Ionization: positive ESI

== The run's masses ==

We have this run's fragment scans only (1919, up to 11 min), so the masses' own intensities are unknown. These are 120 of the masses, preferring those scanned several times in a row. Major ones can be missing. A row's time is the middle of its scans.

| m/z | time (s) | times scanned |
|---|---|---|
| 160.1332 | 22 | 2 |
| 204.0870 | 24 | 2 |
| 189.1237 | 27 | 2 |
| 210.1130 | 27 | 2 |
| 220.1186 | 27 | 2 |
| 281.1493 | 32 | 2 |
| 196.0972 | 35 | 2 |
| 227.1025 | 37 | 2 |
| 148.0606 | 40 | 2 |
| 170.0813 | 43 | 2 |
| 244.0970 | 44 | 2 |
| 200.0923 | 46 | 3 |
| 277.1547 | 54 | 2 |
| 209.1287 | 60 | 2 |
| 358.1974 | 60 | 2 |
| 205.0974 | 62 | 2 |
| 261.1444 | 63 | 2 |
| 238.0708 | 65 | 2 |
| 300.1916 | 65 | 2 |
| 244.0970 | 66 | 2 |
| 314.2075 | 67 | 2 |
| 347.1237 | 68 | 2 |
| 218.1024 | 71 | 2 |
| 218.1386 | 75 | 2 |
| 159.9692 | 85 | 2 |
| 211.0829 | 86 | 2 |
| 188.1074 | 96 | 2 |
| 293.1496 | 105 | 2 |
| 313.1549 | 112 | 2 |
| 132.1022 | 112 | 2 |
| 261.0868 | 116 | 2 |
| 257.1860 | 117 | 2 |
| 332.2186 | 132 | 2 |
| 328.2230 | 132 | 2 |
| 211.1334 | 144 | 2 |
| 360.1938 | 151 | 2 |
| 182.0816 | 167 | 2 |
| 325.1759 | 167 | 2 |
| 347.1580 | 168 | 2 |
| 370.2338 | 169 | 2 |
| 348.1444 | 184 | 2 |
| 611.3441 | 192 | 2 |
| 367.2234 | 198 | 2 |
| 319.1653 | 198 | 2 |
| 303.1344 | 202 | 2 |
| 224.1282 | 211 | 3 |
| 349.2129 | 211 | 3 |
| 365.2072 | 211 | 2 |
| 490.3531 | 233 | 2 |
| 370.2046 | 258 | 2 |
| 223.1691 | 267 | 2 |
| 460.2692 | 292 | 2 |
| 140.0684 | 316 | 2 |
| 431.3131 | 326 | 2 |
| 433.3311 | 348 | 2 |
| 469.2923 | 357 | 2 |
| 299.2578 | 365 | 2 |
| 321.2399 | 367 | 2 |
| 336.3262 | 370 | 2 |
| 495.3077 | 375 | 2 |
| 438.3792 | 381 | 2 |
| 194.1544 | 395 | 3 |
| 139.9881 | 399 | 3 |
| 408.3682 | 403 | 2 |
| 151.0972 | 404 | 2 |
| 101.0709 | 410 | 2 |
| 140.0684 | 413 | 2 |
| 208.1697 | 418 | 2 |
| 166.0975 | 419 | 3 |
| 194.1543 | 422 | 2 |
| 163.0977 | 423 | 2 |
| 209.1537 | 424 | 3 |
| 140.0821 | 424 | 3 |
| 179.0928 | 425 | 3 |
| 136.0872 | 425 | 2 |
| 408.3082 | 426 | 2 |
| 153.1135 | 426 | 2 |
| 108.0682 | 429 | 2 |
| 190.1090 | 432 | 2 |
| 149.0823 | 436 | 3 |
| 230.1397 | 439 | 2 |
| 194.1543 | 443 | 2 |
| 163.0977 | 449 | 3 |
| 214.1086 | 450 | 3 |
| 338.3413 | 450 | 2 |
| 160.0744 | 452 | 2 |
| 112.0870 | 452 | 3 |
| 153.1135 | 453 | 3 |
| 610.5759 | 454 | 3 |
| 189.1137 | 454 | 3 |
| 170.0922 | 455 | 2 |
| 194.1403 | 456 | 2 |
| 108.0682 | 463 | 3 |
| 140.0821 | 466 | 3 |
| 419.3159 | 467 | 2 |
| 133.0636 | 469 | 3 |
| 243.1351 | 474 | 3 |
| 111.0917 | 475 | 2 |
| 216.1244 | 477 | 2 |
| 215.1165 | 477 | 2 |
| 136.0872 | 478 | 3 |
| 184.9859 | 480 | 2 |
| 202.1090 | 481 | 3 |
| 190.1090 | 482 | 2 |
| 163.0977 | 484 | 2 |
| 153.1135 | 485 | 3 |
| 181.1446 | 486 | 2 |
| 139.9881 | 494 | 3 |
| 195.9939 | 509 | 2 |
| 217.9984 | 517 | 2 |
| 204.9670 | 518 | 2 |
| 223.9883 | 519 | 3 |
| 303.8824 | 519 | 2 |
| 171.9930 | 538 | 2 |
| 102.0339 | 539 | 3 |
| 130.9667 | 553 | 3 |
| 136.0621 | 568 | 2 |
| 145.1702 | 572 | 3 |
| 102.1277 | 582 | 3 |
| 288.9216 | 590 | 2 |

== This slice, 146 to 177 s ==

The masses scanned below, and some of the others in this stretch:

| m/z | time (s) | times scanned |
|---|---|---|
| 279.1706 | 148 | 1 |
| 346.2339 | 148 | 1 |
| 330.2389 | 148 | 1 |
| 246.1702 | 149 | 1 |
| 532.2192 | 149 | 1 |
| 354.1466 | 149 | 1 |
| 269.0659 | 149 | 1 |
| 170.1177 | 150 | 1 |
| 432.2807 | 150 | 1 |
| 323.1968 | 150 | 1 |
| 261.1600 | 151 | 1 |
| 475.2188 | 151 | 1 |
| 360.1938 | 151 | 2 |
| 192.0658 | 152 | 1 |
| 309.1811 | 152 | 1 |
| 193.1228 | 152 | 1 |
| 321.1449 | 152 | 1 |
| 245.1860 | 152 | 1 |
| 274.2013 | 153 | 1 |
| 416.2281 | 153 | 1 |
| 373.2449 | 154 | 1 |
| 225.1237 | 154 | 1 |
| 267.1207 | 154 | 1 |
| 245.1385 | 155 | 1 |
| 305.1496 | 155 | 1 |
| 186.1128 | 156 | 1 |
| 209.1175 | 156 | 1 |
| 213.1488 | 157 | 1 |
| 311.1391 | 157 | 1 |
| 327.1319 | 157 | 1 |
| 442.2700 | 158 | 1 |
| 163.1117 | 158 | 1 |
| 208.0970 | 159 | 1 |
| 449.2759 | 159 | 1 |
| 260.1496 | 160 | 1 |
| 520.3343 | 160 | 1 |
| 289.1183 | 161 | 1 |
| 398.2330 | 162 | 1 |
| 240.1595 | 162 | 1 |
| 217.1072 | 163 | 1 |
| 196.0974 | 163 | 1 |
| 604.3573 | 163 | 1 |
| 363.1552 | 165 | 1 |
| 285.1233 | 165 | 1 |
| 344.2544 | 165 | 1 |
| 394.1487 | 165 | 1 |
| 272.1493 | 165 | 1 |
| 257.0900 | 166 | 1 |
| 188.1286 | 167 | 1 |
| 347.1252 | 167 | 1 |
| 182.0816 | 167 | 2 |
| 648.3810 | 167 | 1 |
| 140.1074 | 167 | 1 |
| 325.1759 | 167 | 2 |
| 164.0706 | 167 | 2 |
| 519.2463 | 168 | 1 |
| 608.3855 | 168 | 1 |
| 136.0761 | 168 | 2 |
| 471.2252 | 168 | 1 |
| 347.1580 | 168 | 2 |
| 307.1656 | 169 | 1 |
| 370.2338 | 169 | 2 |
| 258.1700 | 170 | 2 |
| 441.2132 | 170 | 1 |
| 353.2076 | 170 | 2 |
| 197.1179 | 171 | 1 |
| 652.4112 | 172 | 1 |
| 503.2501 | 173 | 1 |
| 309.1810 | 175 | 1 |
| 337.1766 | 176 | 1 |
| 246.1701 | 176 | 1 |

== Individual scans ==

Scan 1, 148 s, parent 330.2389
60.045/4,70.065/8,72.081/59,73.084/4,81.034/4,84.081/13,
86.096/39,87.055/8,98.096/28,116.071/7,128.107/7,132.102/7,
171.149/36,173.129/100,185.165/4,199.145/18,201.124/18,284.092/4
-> Likely formula C16H31N3O4 ([M+H]+, ion C16H32N3O4+). This scan alone may not settle the call.
Chance of each structure for C16H31N3O4 [M+H]+:
  24% Val-Val-Ile, CCC(C)C(NC(=O)C(NC(=O)C(N)C(C)C)C(C)C)C(=O)O
  7% Val-Val-Leu, CC(C)CC(NC(=O)C(NC(=O)C(N)C(C)C)C(C)C)C(=O)O
  69% none of these
Peak assignments:
  60.045: C2H6NO+
  70.065: C4H8N+
  72.081: C4H10N+
  84.081: C5H10N+
  86.096: C5H12N+
  87.055: C3H7N2O+
  98.096: C6H12N+
  116.071: C5H10NO2+
  128.107: C7H14NO+
  132.102: C6H14NO2+
  171.149: C9H19N2O+
  173.129: C8H17N2O2+
  185.165: C10H21N2O+
  199.145: C10H19N2O2+
  201.124: C9H17N2O3+

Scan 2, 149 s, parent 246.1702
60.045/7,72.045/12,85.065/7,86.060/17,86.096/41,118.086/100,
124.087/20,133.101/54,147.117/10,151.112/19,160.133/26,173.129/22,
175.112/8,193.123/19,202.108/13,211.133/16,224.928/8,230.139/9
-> The ion is C12H24NO4+.
Peak assignments:
  85.065: C5H9O+
  133.101: C10H13+
  147.117: C11H15+
  151.112: C10H15O+
  160.133: C8H18NO2+
  175.112: C12H15O+
  193.123: C12H17O2+
  202.108: C9H16NO4+
  211.133: C12H19O3+
  230.139: C11H20NO4+

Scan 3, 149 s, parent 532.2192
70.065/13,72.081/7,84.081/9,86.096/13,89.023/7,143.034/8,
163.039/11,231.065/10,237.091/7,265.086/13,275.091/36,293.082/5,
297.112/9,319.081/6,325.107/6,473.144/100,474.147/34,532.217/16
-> By mass alone: 89.023 C3H5O3+, 86.096 C5H12N+, 84.081 C5H10N+, 72.081 C4H10N+, 70.065 C4H8N+.

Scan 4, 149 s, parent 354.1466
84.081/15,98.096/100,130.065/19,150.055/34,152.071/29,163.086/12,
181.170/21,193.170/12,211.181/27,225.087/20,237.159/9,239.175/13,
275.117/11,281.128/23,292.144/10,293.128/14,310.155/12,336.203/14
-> Tentative composition C19H20N3O4+.
Chance of each structure for C19H19N3O4 [M+H]+:
  44% Cc1ncc(CO)c(C2NC(C(=O)O)Cc3c2[nH]c2ccccc32)c1O
  56% none of these
Peak assignments:
  84.081: C5H10N+
  98.096: C6H12N+
  130.065: C9H8N+
  150.055: C8H8NO2+
  152.071: C8H10NO2+
  163.086: C9H11N2O+
  225.087: C10H13N2O4+
  275.117: C18H15N2O+
  281.128: C17H17N2O2+
  292.144: C18H18N3O+
  293.128: C18H17N2O2+
  310.155: C18H20N3O2+

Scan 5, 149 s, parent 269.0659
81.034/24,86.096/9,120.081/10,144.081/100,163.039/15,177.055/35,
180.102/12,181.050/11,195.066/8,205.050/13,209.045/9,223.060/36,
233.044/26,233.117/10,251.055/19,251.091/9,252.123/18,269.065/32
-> Tentative composition C12H13O7+.
Peak assignments:
  81.034: C5H5O+
  163.039: C9H7O3+
  177.055: C10H9O3+
  181.050: C9H9O4+
  195.066: C10H11O4+
  205.050: C11H9O4+
  209.045: C10H9O5+
  223.060: C11H11O5+
  233.044: C12H9O5+
  251.055: C12H11O6+
  269.065: C12H13O7+ precursor

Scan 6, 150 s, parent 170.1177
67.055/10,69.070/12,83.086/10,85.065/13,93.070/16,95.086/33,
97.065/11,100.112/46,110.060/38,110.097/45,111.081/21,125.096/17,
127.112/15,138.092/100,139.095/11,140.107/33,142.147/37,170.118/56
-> Likely formula C9H15NO2 ([M+H]+, ion C9H16NO2+).
Peak assignments:
  67.055: C5H7+
  69.070: C5H9+
  83.086: C6H11+
  85.065: C5H9O+
  93.070: C7H9+
  95.086: C7H11+
  97.065: C6H9O+
  100.112: C6H14N+
  110.060: C6H8NO+
  110.097: C7H12N+
  111.081: C7H11O+
  125.096: C8H13O+
  127.112: C8H15O+
  138.092: C8H12NO+
  140.107: C8H14NO+
  170.118: C9H16NO2+ precursor

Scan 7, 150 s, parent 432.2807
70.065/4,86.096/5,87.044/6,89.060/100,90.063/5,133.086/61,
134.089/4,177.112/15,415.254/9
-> Likely Nonaethylene glycol, OCCOCCOCCOCCOCCOCCOCCOCCOCCO (C18H38O10, [M+NH4]+).
Chance of each structure for C18H38O10 [M+NH4]+:
  87% Nonaethylene glycol, OCCOCCOCCOCCOCCOCCOCCOCCOCCO
  13% none of these
Peak assignments:
  87.044: C4H7O2+
  89.060: C4H9O2+ (piece *CCOCCO)
  133.086: C6H13O3+ (piece *CCOCCOCCO)
  177.112: C8H17O4+ (piece *CCOCCOCCOCCO)
  415.254: C18H39O10+

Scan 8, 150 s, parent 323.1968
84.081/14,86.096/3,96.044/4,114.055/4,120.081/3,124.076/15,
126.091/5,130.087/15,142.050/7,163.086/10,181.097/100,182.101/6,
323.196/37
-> Likely formula C17H26N2O4 ([M+H]+, ion C17H27N2O4+). This scan alone may not settle the call.
Peak assignments:
  84.081: C5H10N+
  114.055: C5H8NO2+
  124.076: C7H10NO+
  126.091: C7H12NO+
  130.087: C6H12NO2+
  142.050: C6H8NO3+
  163.086: C9H11N2O+
  181.097: C9H13N2O2+
  323.196: C17H27N2O4+ precursor

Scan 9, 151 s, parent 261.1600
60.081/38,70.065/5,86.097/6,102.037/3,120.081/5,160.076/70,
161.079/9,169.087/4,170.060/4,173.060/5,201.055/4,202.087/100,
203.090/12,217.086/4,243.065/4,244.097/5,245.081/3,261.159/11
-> Likely COC(=O)C(Cc1c[nH]c2ccccc12)[N+](C)(C)C (C15H21N2O2, [M]+).
Chance of each structure for C15H21N2O2 [M]+:
  70% COC(=O)C(Cc1c[nH]c2ccccc12)[N+](C)(C)C
  30% none of these
Peak assignments:
  60.081: C3H10N+ protonated trimethylamine
  70.065: C4H8N+
  86.097: C5H12N+
  120.081: C8H10N+
  160.076: C10H10NO+
  173.060: C11H9O2+
  202.087: C12H12NO2+ (piece *C(Cc1c[nH]c2ccccc12)C(=O)OC)
  261.159: C15H21N2O2+ precursor

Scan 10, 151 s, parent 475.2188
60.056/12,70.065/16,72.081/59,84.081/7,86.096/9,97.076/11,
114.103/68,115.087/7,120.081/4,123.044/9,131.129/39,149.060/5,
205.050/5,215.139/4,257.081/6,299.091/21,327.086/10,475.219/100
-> Likely formula C23H30N4O7 ([M+H]+, ion C23H31N4O7+).
Peak assignments:
  70.065: C4H8N+
  72.081: C4H10N+
  84.081: C5H10N+
  86.096: C5H12N+
  97.076: C5H9N2+
  114.103: C5H12N3+
  115.087: C5H11N2O+
  120.081: C8H10N+
  123.044: C7H7O2+
  131.129: C5H15N4+
  149.060: C9H9O2+
  205.050: C11H9O4+
  215.139: C10H19N2O3+
  257.081: C15H13O4+
  299.091: C17H15O5+
  327.086: C18H15O6+
  475.219: C23H31N4O7+ precursor

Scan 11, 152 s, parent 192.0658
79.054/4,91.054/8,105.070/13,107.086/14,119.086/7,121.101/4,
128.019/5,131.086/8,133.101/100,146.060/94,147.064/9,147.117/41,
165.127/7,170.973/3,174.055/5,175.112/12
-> Likely formula C10H9NO3 ([M+H]+, ion C10H10NO3+). Much of the strong signal is not assigned to this ion.

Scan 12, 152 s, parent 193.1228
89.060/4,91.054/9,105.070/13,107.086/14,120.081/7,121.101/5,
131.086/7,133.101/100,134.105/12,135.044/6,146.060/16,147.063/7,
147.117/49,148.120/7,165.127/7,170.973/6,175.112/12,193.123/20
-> [M+H-H2O]+ of C12H18O3; probably Jasmonic acid, CCC=CCC1C(=O)CCC1CC(=O)O or a near isomer.
Chance of each structure for C12H18O3 [M+H-H2O]+:
  37% Jasmonic acid, CCC=CCC1C(=O)CCC1CC(=O)O
  63% none of these
Peak assignments:
  91.054: C7H7+
  105.070: C8H9+
  107.086: C8H11+
  121.101: C9H13+
  131.086: C10H11+
  133.101: C10H13+
  135.044: C8H7O2+
  147.117: C11H15+
  165.127: C11H17O+
  175.112: C12H15O+
  193.123: C12H17O2+ precursor

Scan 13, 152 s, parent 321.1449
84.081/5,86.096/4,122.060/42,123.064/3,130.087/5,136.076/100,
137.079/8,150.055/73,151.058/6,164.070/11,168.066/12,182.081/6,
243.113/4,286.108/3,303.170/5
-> Tentative composition C16H21N2O5+. The call may need more than this one scan.
Peak assignments:
  84.081: C5H10N+
  122.060: C7H8NO+
  130.087: C6H12NO2+
  136.076: C8H10NO+
  150.055: C8H8NO2+
  164.070: C9H10NO2+
  168.066: C8H10NO3+
  182.081: C9H12NO3+
  243.113: C14H15N2O2+

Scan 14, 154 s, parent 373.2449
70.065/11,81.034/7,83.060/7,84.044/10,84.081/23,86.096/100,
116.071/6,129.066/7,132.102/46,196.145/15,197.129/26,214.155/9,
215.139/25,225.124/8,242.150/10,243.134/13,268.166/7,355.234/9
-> Tentatively Gln-Leu-Ile, CCC(C)C(NC(=O)C(CC(C)C)NC(=O)C(N)CCC(N)=O)C(=O)O or a related isomer (C17H32N4O5, [M+H]+).
Peak assignments:
  70.065: C4H8N+
  81.034: C5H5O+
  83.060: C4H7N2+
  84.044: C4H6NO+
  84.081: C5H10N+
  86.096: C5H12N+
  116.071: C5H10NO2+
  129.066: C5H9N2O2+
  132.102: C6H14NO2+
  196.145: C10H18N3O+
  197.129: C10H17N2O2+
  214.155: C10H20N3O2+
  215.139: C10H19N2O3+
  225.124: C11H17N2O3+
  242.150: C11H20N3O3+
  243.134: C11H19N2O4+
  268.166: C13H22N3O3+
  355.234: C17H31N4O4+

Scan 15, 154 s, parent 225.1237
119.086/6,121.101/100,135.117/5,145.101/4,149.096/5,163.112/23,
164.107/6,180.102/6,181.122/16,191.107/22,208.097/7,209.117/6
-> Likely formula C11H16N2O3 ([M+H]+, ion C11H17N2O3+).
Chance of each structure for C11H16N2O3 [M+H]+:
  17% Butalbital, C=CCC1(CC(C)C)C(=O)NC(=O)NC1=O
  3% [(2E)-2-hydroxyimino-1-adamantyl] carbamate, NC(=O)OC12CC3CC(CC(C3)C1=NO)C2
  80% none of these
Peak assignments:
  119.086: C9H11+
  121.101: C9H13+
  135.117: C10H15+
  149.096: C10H13O+
  164.107: C10H14NO+
  180.102: C10H14NO2+
  208.097: C11H14NO3+

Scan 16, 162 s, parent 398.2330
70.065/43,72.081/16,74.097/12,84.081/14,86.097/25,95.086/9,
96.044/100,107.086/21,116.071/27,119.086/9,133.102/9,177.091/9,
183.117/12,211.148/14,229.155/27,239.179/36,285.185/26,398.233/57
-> Tentative composition C24H32NO4+.
Peak assignments:
  70.065: C4H8N+
  72.081: C4H10N+
  74.097: C4H12N+
  84.081: C5H10N+
  86.097: C5H12N+
  95.086: C7H11+
  96.044: C5H6NO+
  107.086: C8H11+
  116.071: C5H10NO2+
  119.086: C9H11+
  133.102: C10H13+
  177.091: C11H13O2+
  183.117: C14H15+
  211.148: C16H19+
  239.179: C18H23+
  285.185: C19H25O2+
  398.233: C24H32NO4+ precursor

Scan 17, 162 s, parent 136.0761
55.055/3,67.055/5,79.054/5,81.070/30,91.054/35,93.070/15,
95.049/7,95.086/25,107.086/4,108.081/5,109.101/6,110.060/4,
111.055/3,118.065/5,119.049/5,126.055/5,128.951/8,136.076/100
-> The ion is C8H10NO+.
Peak assignments:
  55.055: C4H7+
  67.055: C5H7+
  79.054: C6H7+
  81.070: C6H9+
  91.054: C7H7+
  93.070: C7H9+
  95.049: C6H7O+
  108.081: C7H10N+
  110.060: C6H8NO+
  118.065: C8H8N+
  119.049: C8H7O+
  136.076: C8H10NO+ precursor

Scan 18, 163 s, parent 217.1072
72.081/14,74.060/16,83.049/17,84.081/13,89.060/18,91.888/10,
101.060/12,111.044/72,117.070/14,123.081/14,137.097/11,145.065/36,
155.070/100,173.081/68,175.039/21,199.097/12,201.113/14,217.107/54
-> Precursor loses H2O to 199.097. By mass alone: 155.070 C8H11O3+, 137.097 C9H13O+, 123.081 C8H11O+, 111.044 C6H7O2+, 101.060 C5H9O2+, 89.060 C4H9O2+, 84.081 C5H10N+, 83.049 C5H7O+, 74.060 C3H8NO+, 72.081 C4H10N+. Commonly read as 89.060 (polyethylene glycol unit), though other structures fit.

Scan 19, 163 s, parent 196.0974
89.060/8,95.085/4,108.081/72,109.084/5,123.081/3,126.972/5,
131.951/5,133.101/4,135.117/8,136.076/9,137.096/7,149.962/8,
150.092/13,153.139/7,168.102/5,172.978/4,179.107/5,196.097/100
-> Tentative composition C10H14NO3+.
Chance of each structure for C10H13NO3 [M+H]+:
  14% 3-(5-formyl-2,4-dimethyl-1H-pyrrol-3-yl)propanoic acid, Cc1[nH]c(C=O)c(C)c1CCC(=O)O
  86% none of these
Peak assignments:
  89.060: C4H9O2+
  95.085: C7H11+
  108.081: C7H10N+
  123.081: C8H11O+
  136.076: C8H10NO+
  137.096: C9H13O+
  150.092: C9H12NO+
  168.102: C9H14NO2+
  196.097: C10H14NO3+ precursor

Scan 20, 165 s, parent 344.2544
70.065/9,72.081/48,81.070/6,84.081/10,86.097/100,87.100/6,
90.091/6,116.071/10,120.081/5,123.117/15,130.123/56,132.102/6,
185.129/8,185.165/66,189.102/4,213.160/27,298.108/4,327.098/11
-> Likely formula C17H33N3O4 ([M+H]+, ion C17H34N3O4+).
Chance of each structure for C17H33N3O4 [M+H]+:
  6% Val-Ile-Ile, CCC(C)C(NC(=O)C(NC(=O)C(N)C(C)C)C(C)CC)C(=O)O
  4% Val-Ile-Leu, CCC(C)C(NC(=O)C(N)C(C)C)C(=O)NC(CC(C)C)C(=O)O
  3% Val-Leu-Ile, CCC(C)C(NC(=O)C(CC(C)C)NC(=O)C(N)C(C)C)C(=O)O
  87% none of these
Peak assignments:
  70.065: C4H8N+
  72.081: C4H10N+
  81.070: C6H9+
  84.081: C5H10N+
  86.097: C5H12N+
  90.091: C4H12NO+
  116.071: C5H10NO2+
  120.081: C8H10N+
  123.117: C9H15+
  130.123: C7H16NO+
  132.102: C6H14NO2+
  185.129: C9H17N2O2+
  185.165: C10H21N2O+
  189.102: C11H13N2O+
  213.160: C11H21N2O2+

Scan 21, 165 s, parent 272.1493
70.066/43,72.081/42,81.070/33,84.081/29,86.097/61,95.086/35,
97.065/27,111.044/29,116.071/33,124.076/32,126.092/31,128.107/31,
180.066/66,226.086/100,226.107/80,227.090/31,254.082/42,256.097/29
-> Likely formula C13H21NO5 ([M+H]+, ion C13H22NO5+). This scan alone may not settle the call.
Peak assignments:
  70.066: C4H8N+
  72.081: C4H10N+
  81.070: C6H9+
  84.081: C5H10N+
  86.097: C5H12N+
  95.086: C7H11+
  97.065: C6H9O+
  111.044: C6H7O2+
  116.071: C5H10NO2+
  124.076: C7H10NO+
  126.092: C7H12NO+
  128.107: C7H14NO+
  226.107: C11H16NO4+

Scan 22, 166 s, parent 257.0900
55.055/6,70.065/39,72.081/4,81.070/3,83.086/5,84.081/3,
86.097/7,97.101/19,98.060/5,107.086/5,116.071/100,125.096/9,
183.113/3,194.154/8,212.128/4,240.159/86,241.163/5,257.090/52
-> [M+Na]+ of C12H14N2O3; best candidate, uncertain: 4-(2-hydroxyethyl)-6,7-dimethyl-1H-quinoxaline-2,3-dione, Cc1cc2[nH]c(=O)c(=O)n(CCO)c2cc1C. Another ion of the same compound would help confirm this.
Peak assignments:
  55.055: C4H7+
  70.065: C4H8N+
  72.081: C4H10N+
  83.086: C6H11+
  98.060: C5H8NO+
  107.086: C8H11+
  116.071: C5H10NO2+
  125.096: C8H13O+
  257.090: C12H14N2NaO3+ precursor

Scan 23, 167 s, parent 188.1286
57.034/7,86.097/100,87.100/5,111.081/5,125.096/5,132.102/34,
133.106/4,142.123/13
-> Likely formula C9H17NO3 ([M+H]+, ion C9H18NO3+).
Chance of each structure for C9H17NO3 [M+H]+:
  21% 4-methyl-2-(propanoylamino)pentanoic acid, CCC(=O)NC(CC(C)C)C(=O)O
  79% none of these
Peak assignments:
  57.034: C3H5O+
  86.097: C5H12N+
  111.081: C7H11O+
  125.096: C8H13O+
  132.102: C6H14NO2+
  142.123: C8H16NO+

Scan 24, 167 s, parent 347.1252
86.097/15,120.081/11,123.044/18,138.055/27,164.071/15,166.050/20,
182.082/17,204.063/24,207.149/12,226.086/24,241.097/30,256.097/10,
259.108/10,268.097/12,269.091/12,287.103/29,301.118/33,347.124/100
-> Tentative composition C17H19N2O6+. This scan alone may not settle the call.
Peak assignments:
  86.097: C5H12N+
  120.081: C8H10N+
  123.044: C7H7O2+
  138.055: C7H8NO2+
  164.071: C9H10NO2+
  166.050: C8H8NO3+
  182.082: C9H12NO3+
  226.086: C14H12NO2+
  241.097: C14H13N2O2+
  256.097: C15H14NO3+
  259.108: C14H15N2O3+
  268.097: C16H14NO3+
  269.091: C12H15NO6+•
  287.103: C15H15N2O4+
  301.118: C16H17N2O4+
  347.124: C17H19N2O6+ precursor

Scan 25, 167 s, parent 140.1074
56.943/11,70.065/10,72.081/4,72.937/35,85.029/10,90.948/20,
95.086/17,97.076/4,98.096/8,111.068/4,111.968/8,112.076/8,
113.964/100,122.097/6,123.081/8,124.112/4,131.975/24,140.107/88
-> Tentative composition C8H14NO+. Another ion of the same compound would help confirm this. Much of the strong signal is not assigned to this ion.

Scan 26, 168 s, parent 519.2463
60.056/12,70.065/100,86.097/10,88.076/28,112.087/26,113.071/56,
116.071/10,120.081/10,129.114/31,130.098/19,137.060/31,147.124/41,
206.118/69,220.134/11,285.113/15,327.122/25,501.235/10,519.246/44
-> By mass alone: 147.124 C5H15N4O+, 137.060 C8H9O2+, 130.098 C5H12N3O+, 129.114 C5H13N4+, 120.081 C8H10N+, 116.071 C5H10NO2+, 113.071 C5H9N2O+, 112.087 C5H10N3+, 88.076 C4H10NO+, 86.097 C5H12N+, 70.065 C4H8N+. Commonly read as 70.065 (proline immonium), though other structures fit.

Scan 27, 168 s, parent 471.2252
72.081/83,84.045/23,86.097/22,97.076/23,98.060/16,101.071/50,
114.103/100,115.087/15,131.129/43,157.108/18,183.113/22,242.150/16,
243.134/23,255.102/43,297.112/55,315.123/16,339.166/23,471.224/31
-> Tentative composition C24H31N4O6+.
Peak assignments:
  72.081: C4H10N+
  84.045: C4H6NO+
  86.097: C5H12N+
  97.076: C5H9N2+
  98.060: C5H8NO+
  101.071: C4H9N2O+
  114.103: C5H12N3+
  115.087: C5H11N2O+
  131.129: C5H15N4+
  157.108: C6H13N4O+
  183.113: C9H15N2O2+
  242.150: C11H20N3O3+
  243.134: C11H19N2O4+
  255.102: C16H15O3+
  297.112: C18H17O4+
  315.123: C18H19O5+
  339.166: C15H23N4O5+
  471.224: C24H31N4O6+ precursor

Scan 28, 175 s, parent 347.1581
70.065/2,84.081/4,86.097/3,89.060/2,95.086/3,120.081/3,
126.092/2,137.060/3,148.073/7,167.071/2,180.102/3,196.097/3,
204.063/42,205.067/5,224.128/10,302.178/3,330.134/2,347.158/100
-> Tentative composition C16H24N2NaO5+. Another ion of the same compound would help confirm this.
Peak assignments:
  70.065: C4H8N+
  84.081: C5H10N+
  86.097: C5H12N+
  89.060: C4H9O2+
  95.086: C7H11+
  120.081: C8H10N+
  126.092: C7H12NO+
  137.060: C8H9O2+
  148.073: C7H11NNaO+
  167.071: C9H11O3+
  180.102: C10H14NO2+
  196.097: C10H14NO3+
  204.063: C9H11NNaO3+
  224.128: C12H18NO3+
  347.158: C16H24N2NaO5+ precursor

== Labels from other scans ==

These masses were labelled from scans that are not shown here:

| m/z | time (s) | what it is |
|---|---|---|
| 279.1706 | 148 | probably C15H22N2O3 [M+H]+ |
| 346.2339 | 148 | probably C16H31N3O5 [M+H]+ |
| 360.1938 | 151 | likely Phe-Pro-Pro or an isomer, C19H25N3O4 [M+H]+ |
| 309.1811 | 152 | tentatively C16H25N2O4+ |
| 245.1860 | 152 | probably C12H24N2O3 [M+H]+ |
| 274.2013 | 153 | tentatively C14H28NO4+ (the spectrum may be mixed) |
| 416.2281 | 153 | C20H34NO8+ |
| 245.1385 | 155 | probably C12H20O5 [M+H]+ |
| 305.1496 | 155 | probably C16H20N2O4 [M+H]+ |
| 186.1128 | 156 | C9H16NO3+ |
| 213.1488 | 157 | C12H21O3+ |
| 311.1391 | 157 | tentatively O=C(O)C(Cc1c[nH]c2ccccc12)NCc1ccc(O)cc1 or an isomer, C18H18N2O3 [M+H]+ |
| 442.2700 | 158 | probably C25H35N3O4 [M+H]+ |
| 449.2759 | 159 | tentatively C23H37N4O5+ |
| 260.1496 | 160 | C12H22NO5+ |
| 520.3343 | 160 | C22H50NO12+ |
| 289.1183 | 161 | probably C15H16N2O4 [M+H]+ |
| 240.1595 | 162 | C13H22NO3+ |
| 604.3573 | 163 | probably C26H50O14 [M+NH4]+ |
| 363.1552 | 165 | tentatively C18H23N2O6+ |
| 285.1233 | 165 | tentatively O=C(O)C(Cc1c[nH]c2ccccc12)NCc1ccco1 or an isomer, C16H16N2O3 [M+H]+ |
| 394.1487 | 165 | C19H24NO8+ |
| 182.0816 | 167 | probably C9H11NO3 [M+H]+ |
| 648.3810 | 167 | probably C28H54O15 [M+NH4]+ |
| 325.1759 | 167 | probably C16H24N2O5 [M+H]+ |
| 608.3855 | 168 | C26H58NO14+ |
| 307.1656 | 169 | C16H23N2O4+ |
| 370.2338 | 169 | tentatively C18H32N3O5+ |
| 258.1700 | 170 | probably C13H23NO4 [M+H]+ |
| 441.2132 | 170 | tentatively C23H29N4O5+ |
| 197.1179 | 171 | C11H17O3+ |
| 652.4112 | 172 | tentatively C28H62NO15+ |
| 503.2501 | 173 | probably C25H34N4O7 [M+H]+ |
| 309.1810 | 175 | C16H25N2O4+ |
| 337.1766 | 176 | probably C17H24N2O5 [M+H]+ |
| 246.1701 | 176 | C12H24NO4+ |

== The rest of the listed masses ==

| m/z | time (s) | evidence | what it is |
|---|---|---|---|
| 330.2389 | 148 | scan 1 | probably C16H31N3O4 [M+H]+ |
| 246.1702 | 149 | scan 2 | C12H24NO4+ |
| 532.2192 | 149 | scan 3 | unlabelled |
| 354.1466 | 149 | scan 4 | tentatively C19H20N3O4+ |
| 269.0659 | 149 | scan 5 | tentatively C12H13O7+ |
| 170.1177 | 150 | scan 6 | probably C9H15NO2 [M+H]+ |
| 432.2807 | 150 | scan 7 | likely Nonaethylene glycol, C18H38O10 [M+NH4]+, usually a lab contaminant |
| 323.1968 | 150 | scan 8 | probably C17H26N2O4 [M+H]+ |
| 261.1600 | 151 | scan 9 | likely COC(=O)C(Cc1c[nH]c2ccccc12)[N+](C)(C)C, C15H21N2O2 [M]+ |
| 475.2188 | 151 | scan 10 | probably C23H30N4O7 [M+H]+ |
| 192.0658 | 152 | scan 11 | probably C10H9NO3 [M+H]+ (the spectrum may be mixed) |
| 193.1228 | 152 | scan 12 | likely Jasmonic acid or an isomer, C12H18O3 [M+H-H2O]+ |
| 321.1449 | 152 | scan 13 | tentatively C16H21N2O5+ |
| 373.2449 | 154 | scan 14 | tentatively Gln-Leu-Ile or an isomer, C17H32N4O5 [M+H]+ |
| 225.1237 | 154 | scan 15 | probably C11H16N2O3 [M+H]+ |
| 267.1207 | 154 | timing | probably [M+Na]+ of the molecule that gives 245.1385 (C12H20O5) |
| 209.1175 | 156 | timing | probably [M+H-2H2O]+ of the molecule that gives 245.1385 (C12H20O5) |
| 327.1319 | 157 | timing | probably [M+Na]+ of the molecule that gives 305.1496 (C16H20N2O4) |
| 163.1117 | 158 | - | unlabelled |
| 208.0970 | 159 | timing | probably [M+H-NH3]+ of the molecule that gives 225.1237 (C11H16N2O3) |
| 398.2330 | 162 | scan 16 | tentatively C24H32NO4+ |
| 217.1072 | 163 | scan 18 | unlabelled |
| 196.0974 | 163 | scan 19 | tentatively C10H14NO3+ |
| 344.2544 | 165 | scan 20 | probably C17H33N3O4 [M+H]+ |
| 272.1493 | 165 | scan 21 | probably C13H21NO5 [M+H]+ |
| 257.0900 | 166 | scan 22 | tentatively 4-(2-hydroxyethyl)-6,7-dimethyl-1H-quinoxaline-2,3-dione, C12H14N2O3 [M+Na]+ |
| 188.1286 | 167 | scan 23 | probably C9H17NO3 [M+H]+ |
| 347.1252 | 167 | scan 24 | tentatively C17H19N2O6+ |
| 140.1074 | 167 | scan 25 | tentatively C8H14NO+ (the spectrum may be mixed) |
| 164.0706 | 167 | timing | probably [M+H-H2O]+ of the molecule that gives 182.0816 (C9H11NO3) |
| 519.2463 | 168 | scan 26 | unlabelled |
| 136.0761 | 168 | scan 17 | C8H10NO+ |
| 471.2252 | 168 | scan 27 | tentatively C24H31N4O6+ |
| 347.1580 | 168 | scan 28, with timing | probably [M+Na]+ of the molecule that gives 325.1759 (C16H24N2O5) |
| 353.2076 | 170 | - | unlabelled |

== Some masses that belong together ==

- At 154 s, 2 masses probably come from one molecule, C11H16N2O3: 225.1237 [M+H]+ and 208.0970 [M+H-NH3]+.
- At 155 s, 3 masses probably come from one molecule, C12H20O5: 245.1385 [M+H]+, 267.1207 [M+Na]+ and 209.1175 [M+H-2H2O]+.
- At 155 s, 2 masses probably come from one molecule, C16H20N2O4: 305.1496 [M+H]+ and 327.1319 [M+Na]+.
- At 167 s, 2 masses probably come from one molecule, C9H11NO3: 182.0816 [M+H]+ and 164.0706 [M+H-H2O]+.
- At 167 s, 2 masses probably come from one molecule, C16H24N2O5: 325.1759 [M+H]+ and 347.1580 [M+Na]+.